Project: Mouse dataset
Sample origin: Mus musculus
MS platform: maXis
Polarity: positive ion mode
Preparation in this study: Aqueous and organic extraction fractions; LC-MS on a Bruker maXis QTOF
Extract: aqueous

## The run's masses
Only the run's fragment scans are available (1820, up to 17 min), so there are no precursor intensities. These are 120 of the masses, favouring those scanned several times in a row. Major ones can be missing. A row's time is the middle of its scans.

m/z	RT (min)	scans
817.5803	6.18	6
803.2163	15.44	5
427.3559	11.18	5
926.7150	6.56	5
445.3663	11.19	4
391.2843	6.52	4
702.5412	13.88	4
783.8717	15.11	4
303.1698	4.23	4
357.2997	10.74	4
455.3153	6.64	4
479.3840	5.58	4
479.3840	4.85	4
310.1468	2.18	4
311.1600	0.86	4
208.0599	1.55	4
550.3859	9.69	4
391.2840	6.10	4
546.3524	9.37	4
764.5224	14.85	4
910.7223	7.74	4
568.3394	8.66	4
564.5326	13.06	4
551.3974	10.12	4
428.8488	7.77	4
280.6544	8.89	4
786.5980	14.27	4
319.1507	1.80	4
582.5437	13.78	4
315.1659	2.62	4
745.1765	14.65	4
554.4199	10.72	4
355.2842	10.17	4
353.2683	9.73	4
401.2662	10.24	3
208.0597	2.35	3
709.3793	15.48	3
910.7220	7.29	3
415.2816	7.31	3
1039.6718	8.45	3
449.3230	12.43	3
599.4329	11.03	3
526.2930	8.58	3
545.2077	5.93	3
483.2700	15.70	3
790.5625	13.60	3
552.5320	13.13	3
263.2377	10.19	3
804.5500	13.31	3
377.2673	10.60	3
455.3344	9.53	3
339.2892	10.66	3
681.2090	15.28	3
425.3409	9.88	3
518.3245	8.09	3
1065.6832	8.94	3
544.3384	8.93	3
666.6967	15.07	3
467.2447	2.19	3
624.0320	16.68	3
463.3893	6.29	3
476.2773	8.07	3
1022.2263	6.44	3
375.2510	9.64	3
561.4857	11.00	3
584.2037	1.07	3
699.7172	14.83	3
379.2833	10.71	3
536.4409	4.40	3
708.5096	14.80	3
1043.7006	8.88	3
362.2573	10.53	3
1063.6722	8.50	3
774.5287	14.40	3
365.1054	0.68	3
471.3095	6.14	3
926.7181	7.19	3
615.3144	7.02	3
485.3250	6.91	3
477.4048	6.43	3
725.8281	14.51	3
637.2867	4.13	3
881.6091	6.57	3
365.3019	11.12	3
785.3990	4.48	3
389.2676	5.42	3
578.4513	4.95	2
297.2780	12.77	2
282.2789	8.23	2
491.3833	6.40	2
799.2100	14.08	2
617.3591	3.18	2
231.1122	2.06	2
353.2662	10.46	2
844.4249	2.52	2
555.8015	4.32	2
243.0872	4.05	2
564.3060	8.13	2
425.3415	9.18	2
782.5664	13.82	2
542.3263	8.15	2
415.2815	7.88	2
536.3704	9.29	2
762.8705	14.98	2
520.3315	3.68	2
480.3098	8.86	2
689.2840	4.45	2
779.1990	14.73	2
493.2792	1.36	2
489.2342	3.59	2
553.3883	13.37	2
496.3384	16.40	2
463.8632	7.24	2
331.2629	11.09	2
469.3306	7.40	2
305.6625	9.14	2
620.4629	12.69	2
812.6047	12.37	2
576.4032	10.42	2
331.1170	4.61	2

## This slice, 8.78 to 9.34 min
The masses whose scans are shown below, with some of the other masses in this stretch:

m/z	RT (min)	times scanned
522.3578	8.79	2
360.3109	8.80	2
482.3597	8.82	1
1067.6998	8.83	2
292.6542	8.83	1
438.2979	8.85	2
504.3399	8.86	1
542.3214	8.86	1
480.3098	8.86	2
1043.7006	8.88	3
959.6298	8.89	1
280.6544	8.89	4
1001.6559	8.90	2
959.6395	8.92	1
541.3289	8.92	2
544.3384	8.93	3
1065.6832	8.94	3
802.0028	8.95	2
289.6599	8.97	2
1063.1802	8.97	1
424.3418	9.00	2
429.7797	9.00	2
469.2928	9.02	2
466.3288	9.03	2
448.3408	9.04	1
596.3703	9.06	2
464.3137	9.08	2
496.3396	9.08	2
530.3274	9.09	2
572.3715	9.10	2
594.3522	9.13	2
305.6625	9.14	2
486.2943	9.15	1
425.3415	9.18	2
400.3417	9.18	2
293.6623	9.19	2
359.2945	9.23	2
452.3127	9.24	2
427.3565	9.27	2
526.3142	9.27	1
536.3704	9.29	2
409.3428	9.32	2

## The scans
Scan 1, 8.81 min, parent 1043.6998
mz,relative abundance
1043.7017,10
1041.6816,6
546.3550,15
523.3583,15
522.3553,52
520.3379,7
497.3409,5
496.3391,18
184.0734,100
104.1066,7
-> The ion is C52H105N2O14P2+. Likely class: Glycerophospholipids.
Fragment ions: 1043.7017 C52H105N2O14P2+ (precursor) | 184.0734 C5H15NO4P+ | 104.1066 C5H14NO+

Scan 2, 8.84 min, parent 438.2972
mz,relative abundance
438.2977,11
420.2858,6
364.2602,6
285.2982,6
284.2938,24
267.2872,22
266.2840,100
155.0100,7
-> C21H44NO6P, [M+H]+: LPE O-16:1 or an isomer (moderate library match). Belongs to ether lysophosphatidylethanolamine.
Fragment ions: 438.2977 C21H45NO6P+ (precursor) | 420.2858 C21H43NO5P+ (H2O lost) | 364.2602 C18H39NO4P+ (C3H6O2 lost) | 284.2938 C18H38NO+ | 266.2840 C18H36N+ | 155.0100 C3H8O5P+

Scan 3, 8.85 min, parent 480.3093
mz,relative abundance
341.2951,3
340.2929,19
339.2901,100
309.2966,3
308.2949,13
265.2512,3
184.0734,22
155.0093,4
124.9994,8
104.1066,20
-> The ion is C23H47NO7P+.

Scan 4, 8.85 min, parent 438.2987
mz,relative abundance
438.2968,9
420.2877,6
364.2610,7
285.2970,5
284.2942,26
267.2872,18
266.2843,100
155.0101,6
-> [M+H]+ of LPE O-16:1, C21H44NO6P; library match, given at the level the spectrum supports. The chain is known only by its carbons and double bonds. Compound class: ether lysophosphatidylethanolamine.
Fragment ions: 438.2968 C21H45NO6P+ (precursor) | 420.2877 C21H43NO5P+ (H2O lost) | 364.2610 C18H39NO4P+ (C3H6O2 lost) | 284.2942 C18H38NO+ | 266.2843 C18H36N+ | 155.0101 C3H8O5P+

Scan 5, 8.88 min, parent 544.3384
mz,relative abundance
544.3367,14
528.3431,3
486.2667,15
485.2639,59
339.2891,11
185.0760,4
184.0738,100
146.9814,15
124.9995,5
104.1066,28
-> The ion is C26H52NNaO7P+. Likely class: Glycerophospholipids.
Fragment ions: 544.3367 C26H52NNaO7P+ (precursor) | 485.2639 C23H43NaO7P+ (C3H9N lost) | 339.2891 C21H39O3+ | 146.9814 C2H5NaO4P+ | 104.1066 C5H14NO+

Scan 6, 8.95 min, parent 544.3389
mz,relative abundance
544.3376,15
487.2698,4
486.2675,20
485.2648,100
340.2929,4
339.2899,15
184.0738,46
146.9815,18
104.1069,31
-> C26H52NNaO7P+; most likely C26H52NO7P as [M+Na]+. No structure assigned.
Fragment ions: 544.3376 C26H52NNaO7P+ (precursor) | 485.2648 C23H43NaO7P+ (C3H9N lost) | 146.9815 C2H5NaO4P+ | 104.1069 C5H14NO+

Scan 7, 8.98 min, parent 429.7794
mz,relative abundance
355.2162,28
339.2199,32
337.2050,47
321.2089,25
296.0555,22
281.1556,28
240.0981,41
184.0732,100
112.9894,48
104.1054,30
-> No formula scored well. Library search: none.

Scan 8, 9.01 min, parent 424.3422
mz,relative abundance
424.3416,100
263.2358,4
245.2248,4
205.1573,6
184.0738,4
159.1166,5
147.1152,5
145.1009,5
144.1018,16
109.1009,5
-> The ion is C25H46NO4+.
Fragment ions: 424.3416 C25H46NO4+ (precursor) | 263.2358 C18H31O+ | 245.2248 C18H29+ | 205.1573 C14H21O+ | 159.1166 C12H15+ | 145.1009 C11H13+ | 144.1018 C7H14NO2+ | 109.1009 C8H13+

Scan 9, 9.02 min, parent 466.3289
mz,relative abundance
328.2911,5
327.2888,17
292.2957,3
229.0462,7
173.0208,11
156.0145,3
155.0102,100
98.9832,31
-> Ion formula probably C23H49NO6P+.
Fragment ions: 327.2888 C20H39O3+ | 173.0208 C3H10O6P+ | 155.0102 C3H8O5P+ | 98.9832 H4O4P+

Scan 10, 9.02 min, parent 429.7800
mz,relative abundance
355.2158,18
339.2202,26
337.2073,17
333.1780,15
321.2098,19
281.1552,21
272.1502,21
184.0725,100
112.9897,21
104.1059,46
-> Fragments with one fitting formula: 104.1059 C5H14NO+. Commonly read as 104.1059 (choline), though other structures fit. No formula scored well. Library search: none.

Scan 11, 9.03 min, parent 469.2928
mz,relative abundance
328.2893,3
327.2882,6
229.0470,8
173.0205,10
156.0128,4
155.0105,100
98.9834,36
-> Tentatively the lipid LPG O-16:1 (C22H45O8P, [M+H]+).
Fragment ions: 327.2882 C20H39O3+ | 229.0470 C6H14O7P+ | 173.0205 C3H10O6P+ | 155.0105 C3H8O5P+ | 98.9834 H4O4P+

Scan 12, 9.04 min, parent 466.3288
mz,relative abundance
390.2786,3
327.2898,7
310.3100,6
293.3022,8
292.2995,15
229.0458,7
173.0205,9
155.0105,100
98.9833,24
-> [M+H]+ of LPE O-18:1, C23H48NO6P.
Fragment ions: 327.2898 C20H39O3+ | 310.3100 C20H40NO+ | 292.2995 C20H38N+ | 173.0205 C3H10O6P+ | 155.0105 C3H8O5P+ | 98.9833 H4O4P+

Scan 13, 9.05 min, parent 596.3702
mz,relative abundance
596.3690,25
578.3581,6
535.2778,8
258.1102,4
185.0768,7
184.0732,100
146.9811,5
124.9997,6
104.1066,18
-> [M+H]+ of LPC 24:6, C32H54NO7P.
Fragment ions: 596.3690 C32H55NO7P+ (precursor) | 578.3581 C32H53NO6P+ (H2O lost) | 184.0732 C5H15NO4P+ | 124.9997 C2H6O4P+ | 104.1066 C5H14NO+

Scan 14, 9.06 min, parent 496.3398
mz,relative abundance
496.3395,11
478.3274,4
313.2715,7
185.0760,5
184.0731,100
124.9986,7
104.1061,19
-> Fragments are those of a lysophosphatidylcholine. Mass fits LPC 16:0, C24H50NO7P, as [M+H]+. Branching and the place of the chain on the backbone are not determined.
Fragment ions: 496.3395 C24H51NO7P+ (precursor) | 478.3274 C24H49NO6P+ (H2O lost) | 313.2715 C19H37O3+ | 184.0731 C5H15NO4P+ | 124.9986 C2H6O4P+ | 104.1061 C5H14NO+

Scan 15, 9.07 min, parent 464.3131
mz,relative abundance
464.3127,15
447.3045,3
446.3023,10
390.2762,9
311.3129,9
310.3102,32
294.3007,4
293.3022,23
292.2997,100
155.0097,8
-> C23H47NO6P+; most likely C23H46NO6P as [M+H]+. No structure assigned.
Fragment ions: 464.3127 C23H47NO6P+ (precursor) | 446.3023 C23H45NO5P+ (H2O lost) | 390.2762 C20H41NO4P+ (C3H6O2 lost) | 310.3102 C20H40NO+ | 292.2997 C20H38N+ | 155.0097 C3H8O5P+
Possible structures for C23H46NO6P [M+H]+ (probability): CCCCCC=CCC=CCCCCCCCCNCCOP(=O)(O)OCC(O)CO (in silico), p=14% | other, p=86%

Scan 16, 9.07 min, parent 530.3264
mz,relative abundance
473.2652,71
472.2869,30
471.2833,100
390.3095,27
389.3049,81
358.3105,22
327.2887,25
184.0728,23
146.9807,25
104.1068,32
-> Ion formula probably C27H49NO7P+. A better scan would help confirm this.
Fragment ions: 473.2652 C24H42O7P+ (C3H7N lost) | 471.2833 C25H44O6P+ (C2H5NO lost) | 389.3049 C25H41O3+ | 358.3105 C24H40NO+ | 327.2887 C20H39O3+ | 184.0728 C5H15NO4P+ | 104.1068 C5H14NO+

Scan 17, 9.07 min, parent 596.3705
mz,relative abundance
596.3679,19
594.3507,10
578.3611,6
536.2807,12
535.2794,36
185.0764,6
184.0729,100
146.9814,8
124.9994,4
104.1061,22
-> [M+H]+ of LPC 24:6, C32H54NO7P.
Fragment ions: 596.3679 C32H55NO7P+ (precursor) | 578.3611 C32H53NO6P+ (H2O lost) | 184.0729 C5H15NO4P+ | 124.9994 C2H6O4P+ | 104.1061 C5H14NO+

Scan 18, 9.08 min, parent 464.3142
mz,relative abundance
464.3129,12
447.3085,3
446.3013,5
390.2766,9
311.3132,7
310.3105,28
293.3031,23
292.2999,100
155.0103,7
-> C23H47NO6P+; most likely C23H46NO6P as [M+H]+. No structure assigned.
Fragment ions: 464.3129 C23H47NO6P+ (precursor) | 446.3013 C23H45NO5P+ (H2O lost) | 390.2766 C20H41NO4P+ (C3H6O2 lost) | 310.3105 C20H40NO+ | 292.2999 C20H38N+ | 155.0103 C3H8O5P+
Possible structures for C23H46NO6P [M+H]+ (probability): CCCCCC=CCC=CCCCCCCCCNCCOP(=O)(O)OCC(O)CO (in silico), p=14% | other, p=86%

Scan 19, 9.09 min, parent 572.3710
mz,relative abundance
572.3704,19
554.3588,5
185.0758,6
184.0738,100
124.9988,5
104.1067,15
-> Level 3: LPC 22:4 | C30H54NO7P | [M+H]+.
Fragment ions: 572.3704 C30H55NO7P+ (precursor) | 554.3588 C30H53NO6P+ (H2O lost) | 124.9988 C2H6O4P+ | 104.1067 C5H14NO+

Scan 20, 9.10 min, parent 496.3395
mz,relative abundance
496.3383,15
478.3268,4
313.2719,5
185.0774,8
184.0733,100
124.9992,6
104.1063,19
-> lysophosphatidylcholine; LPC 16:0; C24H50NO7P; [M+H]+.
Fragment ions: 496.3383 C24H51NO7P+ (precursor) | 478.3268 C24H49NO6P+ (H2O lost) | 313.2719 C19H37O3+ | 184.0733 C5H15NO4P+ | 124.9992 C2H6O4P+ | 104.1063 C5H14NO+

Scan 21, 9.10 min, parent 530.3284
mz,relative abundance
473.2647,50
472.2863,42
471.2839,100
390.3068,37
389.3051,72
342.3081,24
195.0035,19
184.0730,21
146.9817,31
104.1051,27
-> Ion formula probably C23H44N7O7+. The call may need more than this one scan.

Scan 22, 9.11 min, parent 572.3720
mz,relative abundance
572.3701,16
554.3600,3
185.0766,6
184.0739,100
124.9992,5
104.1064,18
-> [M+H]+ of LPC 22:4, C30H54NO7P (rule-based lipid annotation).
Fragment ions: 572.3701 C30H55NO7P+ (precursor) | 124.9992 C2H6O4P+ | 104.1064 C5H14NO+

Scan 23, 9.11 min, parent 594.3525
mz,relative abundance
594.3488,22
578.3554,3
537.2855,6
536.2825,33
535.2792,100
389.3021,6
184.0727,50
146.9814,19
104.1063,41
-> Appears at about the same time as scan 19, and together they fit one molecule, C30H54NO7P, as [M+H]+ there and [M+Na]+ here. Tentatively the lipid LPC 22:4 (C30H54NO7P, [M+Na]+).
Fragment ions: 594.3488 C30H54NNaO7P+ (precursor) | 535.2792 C27H45NaO7P+ (C3H9N lost) | 146.9814 C2H5NaO4P+ | 104.1063 C5H14NO+

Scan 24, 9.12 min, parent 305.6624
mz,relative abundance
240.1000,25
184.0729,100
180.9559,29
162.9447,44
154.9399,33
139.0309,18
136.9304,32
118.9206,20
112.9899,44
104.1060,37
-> Fragments with one fitting formula: 104.1060 C5H14NO+. Commonly read as 104.1060 (choline), though other structures fit. No formula scored well. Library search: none.

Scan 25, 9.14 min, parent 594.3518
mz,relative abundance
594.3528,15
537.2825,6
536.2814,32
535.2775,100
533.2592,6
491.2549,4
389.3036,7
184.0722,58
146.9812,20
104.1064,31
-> Appears at about the same time as scan 19, and together they fit one molecule, C30H54NO7P, as [M+H]+ there and [M+Na]+ here. Tentatively the lipid LPC 22:4 (C30H54NO7P, [M+Na]+).
Fragment ions: 594.3528 C30H54NNaO7P+ (precursor) | 535.2775 C27H45NaO7P+ (C3H9N lost) | 389.3036 C25H41O3+ | 146.9812 C2H5NaO4P+ | 104.1064 C5H14NO+

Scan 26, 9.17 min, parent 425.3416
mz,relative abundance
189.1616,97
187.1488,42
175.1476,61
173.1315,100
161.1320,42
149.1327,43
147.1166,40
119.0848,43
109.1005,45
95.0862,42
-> The ion is C29H45O2+.
Fragment ions: 175.1476 C13H19+ | 173.1315 C13H17+ | 161.1320 C12H17+ | 149.1327 C11H17+ | 147.1166 C11H15+ | 119.0848 C9H11+ | 109.1005 C8H13+

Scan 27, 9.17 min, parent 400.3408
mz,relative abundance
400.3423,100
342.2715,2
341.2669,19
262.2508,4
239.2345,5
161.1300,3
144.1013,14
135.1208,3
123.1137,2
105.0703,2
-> The ion is C23H46NO4+.
Fragment ions: 400.3423 C23H46NO4+ (precursor) | 341.2669 C20H37O4+ (C3H9N lost) | 239.2345 C16H31O+ | 144.1013 C7H14NO2+ | 105.0703 C8H9+

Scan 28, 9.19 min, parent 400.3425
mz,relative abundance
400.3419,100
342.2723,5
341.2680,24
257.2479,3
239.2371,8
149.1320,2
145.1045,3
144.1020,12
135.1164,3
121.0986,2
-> The ion is C23H46NO4+. Likely class: Fatty Acyls.
Fragment ions: 400.3419 C23H46NO4+ (precursor) | 341.2680 C20H37O4+ (C3H9N lost) | 257.2479 C16H33O2+ | 239.2371 C16H31O+ | 149.1320 C11H17+ | 144.1020 C7H14NO2+ | 135.1164 C10H15+

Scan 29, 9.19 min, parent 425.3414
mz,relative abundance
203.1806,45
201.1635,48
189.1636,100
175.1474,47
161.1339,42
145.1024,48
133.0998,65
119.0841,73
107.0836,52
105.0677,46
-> The ion is C29H45O2+.
Fragment ions: 201.1635 C15H21+ | 189.1636 C14H21+ | 175.1474 C13H19+ | 133.0998 C10H13+ | 119.0841 C9H11+

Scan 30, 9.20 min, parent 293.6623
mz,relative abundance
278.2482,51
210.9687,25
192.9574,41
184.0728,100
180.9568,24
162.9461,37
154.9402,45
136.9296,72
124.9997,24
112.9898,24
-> No formula scored well. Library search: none.

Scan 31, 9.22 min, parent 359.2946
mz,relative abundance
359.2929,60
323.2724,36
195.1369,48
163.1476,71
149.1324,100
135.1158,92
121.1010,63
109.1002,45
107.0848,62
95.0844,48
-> Putatively Lithocholic acid (C24H40O3, [M+H-H2O]+): CC(CCC(=O)O)C1CCC2C3CCC4CC(O)CCC4(C)C3CCC12C No standard was run, so an isomer is possible.
Fragment ions: 359.2929 C24H39O2+ (precursor) | 323.2724 C24H35+ (2 H2O lost) | 195.1369 C12H19O2+ | 163.1476 C12H19+ | 149.1324 C11H17+ | 135.1158 C10H15+ | 121.1010 C9H13+ | 109.1002 C8H13+ | 107.0848 C8H11+ | 95.0844 C7H11+

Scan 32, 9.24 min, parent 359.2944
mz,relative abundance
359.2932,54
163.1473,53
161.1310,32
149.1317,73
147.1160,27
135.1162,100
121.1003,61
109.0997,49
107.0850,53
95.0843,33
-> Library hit: Lithocholic acid; C24H40O3; [M+H-H2O]+; CC12CCC(O)CC1CCC1C2CCC2(C)C(C(C)CCC(=O)O)CCC12. Belongs to Lipids and lipid-like molecules > Steroids and steroid derivatives.
Fragment ions: 359.2932 C24H39O2+ (precursor) | 163.1473 C12H19+ | 161.1310 C12H17+ | 149.1317 C11H17+ | 147.1160 C11H15+ | 135.1162 C10H15+ | 121.1003 C9H13+ | 109.0997 C8H13+ | 107.0850 C8H11+ | 95.0843 C7H11+

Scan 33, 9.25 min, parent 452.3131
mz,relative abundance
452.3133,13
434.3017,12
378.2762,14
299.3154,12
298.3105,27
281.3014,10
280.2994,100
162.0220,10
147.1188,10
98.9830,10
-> Ion formula probably C22H47NO6P+.
Fragment ions: 452.3133 C22H47NO6P+ (precursor) | 434.3017 C22H45NO5P+ (H2O lost) | 378.2762 C19H41NO4P+ (C3H6O2 lost) | 298.3105 C19H40NO+ | 280.2994 C19H38N+ | 98.9830 H4O4P+

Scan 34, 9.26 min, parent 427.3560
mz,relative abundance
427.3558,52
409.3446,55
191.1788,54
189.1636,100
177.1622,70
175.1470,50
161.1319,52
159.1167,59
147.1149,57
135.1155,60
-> The ion is C29H47O2+.
Fragment ions: 427.3558 C29H47O2+ (precursor) | 409.3446 C29H45O+ (H2O lost) | 191.1788 C14H23+ | 189.1636 C14H21+ | 177.1622 C13H21+ | 175.1470 C13H19+ | 161.1319 C12H17+ | 159.1167 C12H15+ | 135.1155 C10H15+

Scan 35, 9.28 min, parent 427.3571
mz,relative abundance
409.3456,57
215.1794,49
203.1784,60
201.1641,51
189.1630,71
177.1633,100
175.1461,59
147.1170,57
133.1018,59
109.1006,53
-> The ion is C29H47O2+.
Fragment ions: 409.3456 C29H45O+ (H2O lost) | 215.1794 C16H23+ | 203.1784 C15H23+ | 201.1641 C15H21+ | 189.1630 C14H21+ | 177.1633 C13H21+ | 147.1170 C11H15+ | 109.1006 C8H13+

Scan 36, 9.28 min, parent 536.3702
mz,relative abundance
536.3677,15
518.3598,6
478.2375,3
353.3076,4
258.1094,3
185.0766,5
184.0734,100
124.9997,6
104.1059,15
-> LPC 19:1, C27H54NO7P, [M+H]+; lysophosphatidylcholine by its class-specific fragments.
Fragment ions: 536.3677 C27H55NO7P+ (precursor) | 518.3598 C27H53NO6P+ (H2O lost) | 184.0734 C5H15NO4P+ | 124.9997 C2H6O4P+ | 104.1059 C5H14NO+

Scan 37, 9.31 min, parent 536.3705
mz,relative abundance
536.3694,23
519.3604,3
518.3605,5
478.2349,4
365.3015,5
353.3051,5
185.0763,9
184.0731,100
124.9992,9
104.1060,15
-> Fragments are those of a lysophosphatidylcholine. Mass fits LPC 19:1, C27H54NO7P, as [M+H]+. The chain is known only by its carbons and double bonds.
Fragment ions: 536.3694 C27H55NO7P+ (precursor) | 518.3605 C27H53NO6P+ (H2O lost) | 365.3015 C23H41O3+ | 353.3051 C22H41O3+ | 184.0731 C5H15NO4P+ | 124.9992 C2H6O4P+ | 104.1060 C5H14NO+

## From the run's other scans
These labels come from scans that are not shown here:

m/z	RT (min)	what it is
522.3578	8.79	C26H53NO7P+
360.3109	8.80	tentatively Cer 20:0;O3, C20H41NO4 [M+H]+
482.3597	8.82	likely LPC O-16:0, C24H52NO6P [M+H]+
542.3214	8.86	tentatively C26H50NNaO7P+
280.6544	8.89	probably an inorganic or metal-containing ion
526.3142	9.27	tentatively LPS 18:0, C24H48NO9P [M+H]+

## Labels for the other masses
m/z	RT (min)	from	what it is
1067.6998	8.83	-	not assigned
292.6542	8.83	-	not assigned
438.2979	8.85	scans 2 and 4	putatively LPE O-16:1, C21H44NO6P [M+H]+
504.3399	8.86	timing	probably [M+Na]+ of the molecule that gives 482.3597 (likely LPC O-16:0)
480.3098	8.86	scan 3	probably C23H47NO7P+
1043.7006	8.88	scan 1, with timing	probably [2M+H]+ of the molecule that gives 544.3384 (C26H52NO7P)
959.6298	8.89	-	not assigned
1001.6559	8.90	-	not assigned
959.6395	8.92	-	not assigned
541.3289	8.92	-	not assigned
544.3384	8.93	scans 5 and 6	probably C26H52NO7P [M+Na]+
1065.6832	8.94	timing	probably [2M+Na]+ of the molecule that gives 544.3384 (C26H52NO7P)
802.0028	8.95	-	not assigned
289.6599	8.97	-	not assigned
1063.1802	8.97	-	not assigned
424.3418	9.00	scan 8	C25H46NO4+
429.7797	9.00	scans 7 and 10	not assigned
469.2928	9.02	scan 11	tentatively LPG O-16:1, C22H45O8P [M+H]+
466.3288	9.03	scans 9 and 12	LPE O-18:1, C23H48NO6P [M+H]+
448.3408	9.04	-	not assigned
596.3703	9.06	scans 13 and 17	LPC 24:6, C32H54NO7P [M+H]+
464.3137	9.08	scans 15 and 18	probably C23H46NO6P [M+H]+
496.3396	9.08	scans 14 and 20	LPC 16:0, C24H50NO7P [M+H]+
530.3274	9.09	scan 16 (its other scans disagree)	tentatively C27H49NO7P+
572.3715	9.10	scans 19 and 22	LPC 22:4, C30H54NO7P [M+H]+
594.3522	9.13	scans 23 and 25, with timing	probably [M+Na]+ of the molecule that gives 572.3715 (LPC 22:4)
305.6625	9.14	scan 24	not assigned
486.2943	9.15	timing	probably [M+Na]+ of the molecule that gives 464.3137 (C23H46NO6P)
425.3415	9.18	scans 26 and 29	C29H45O2+
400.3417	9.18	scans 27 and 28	C23H46NO4+
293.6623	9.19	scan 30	not assigned
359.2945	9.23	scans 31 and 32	putatively Lithocholic acid, C24H40O3 [M+H-H2O]+
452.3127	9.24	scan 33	tentatively C22H47NO6P+
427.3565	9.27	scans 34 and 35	C29H47O2+
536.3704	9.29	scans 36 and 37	LPC 19:1, C27H54NO7P [M+H]+
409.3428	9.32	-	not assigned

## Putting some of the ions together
- At 8.82 min, 2 masses probably come from one molecule, likely LPC O-16:0 (C24H52NO6P): 482.3597 [M+H]+ and 504.3399 [M+Na]+.
- At 8.93 min, 3 masses probably come from one molecule, C26H52NO7P: 544.3384 [M+Na]+, 1043.7006 [2M+H]+ and 1065.6832 [2M+Na]+.
- At 9.08 min, 2 masses probably come from one molecule, C23H46NO6P: 464.3137 [M+H]+ and 486.2943 [M+Na]+.
- At 9.10 min, 2 masses probably come from one molecule, LPC 22:4 (C30H54NO7P): 572.3715 [M+H]+ and 594.3522 [M+Na]+.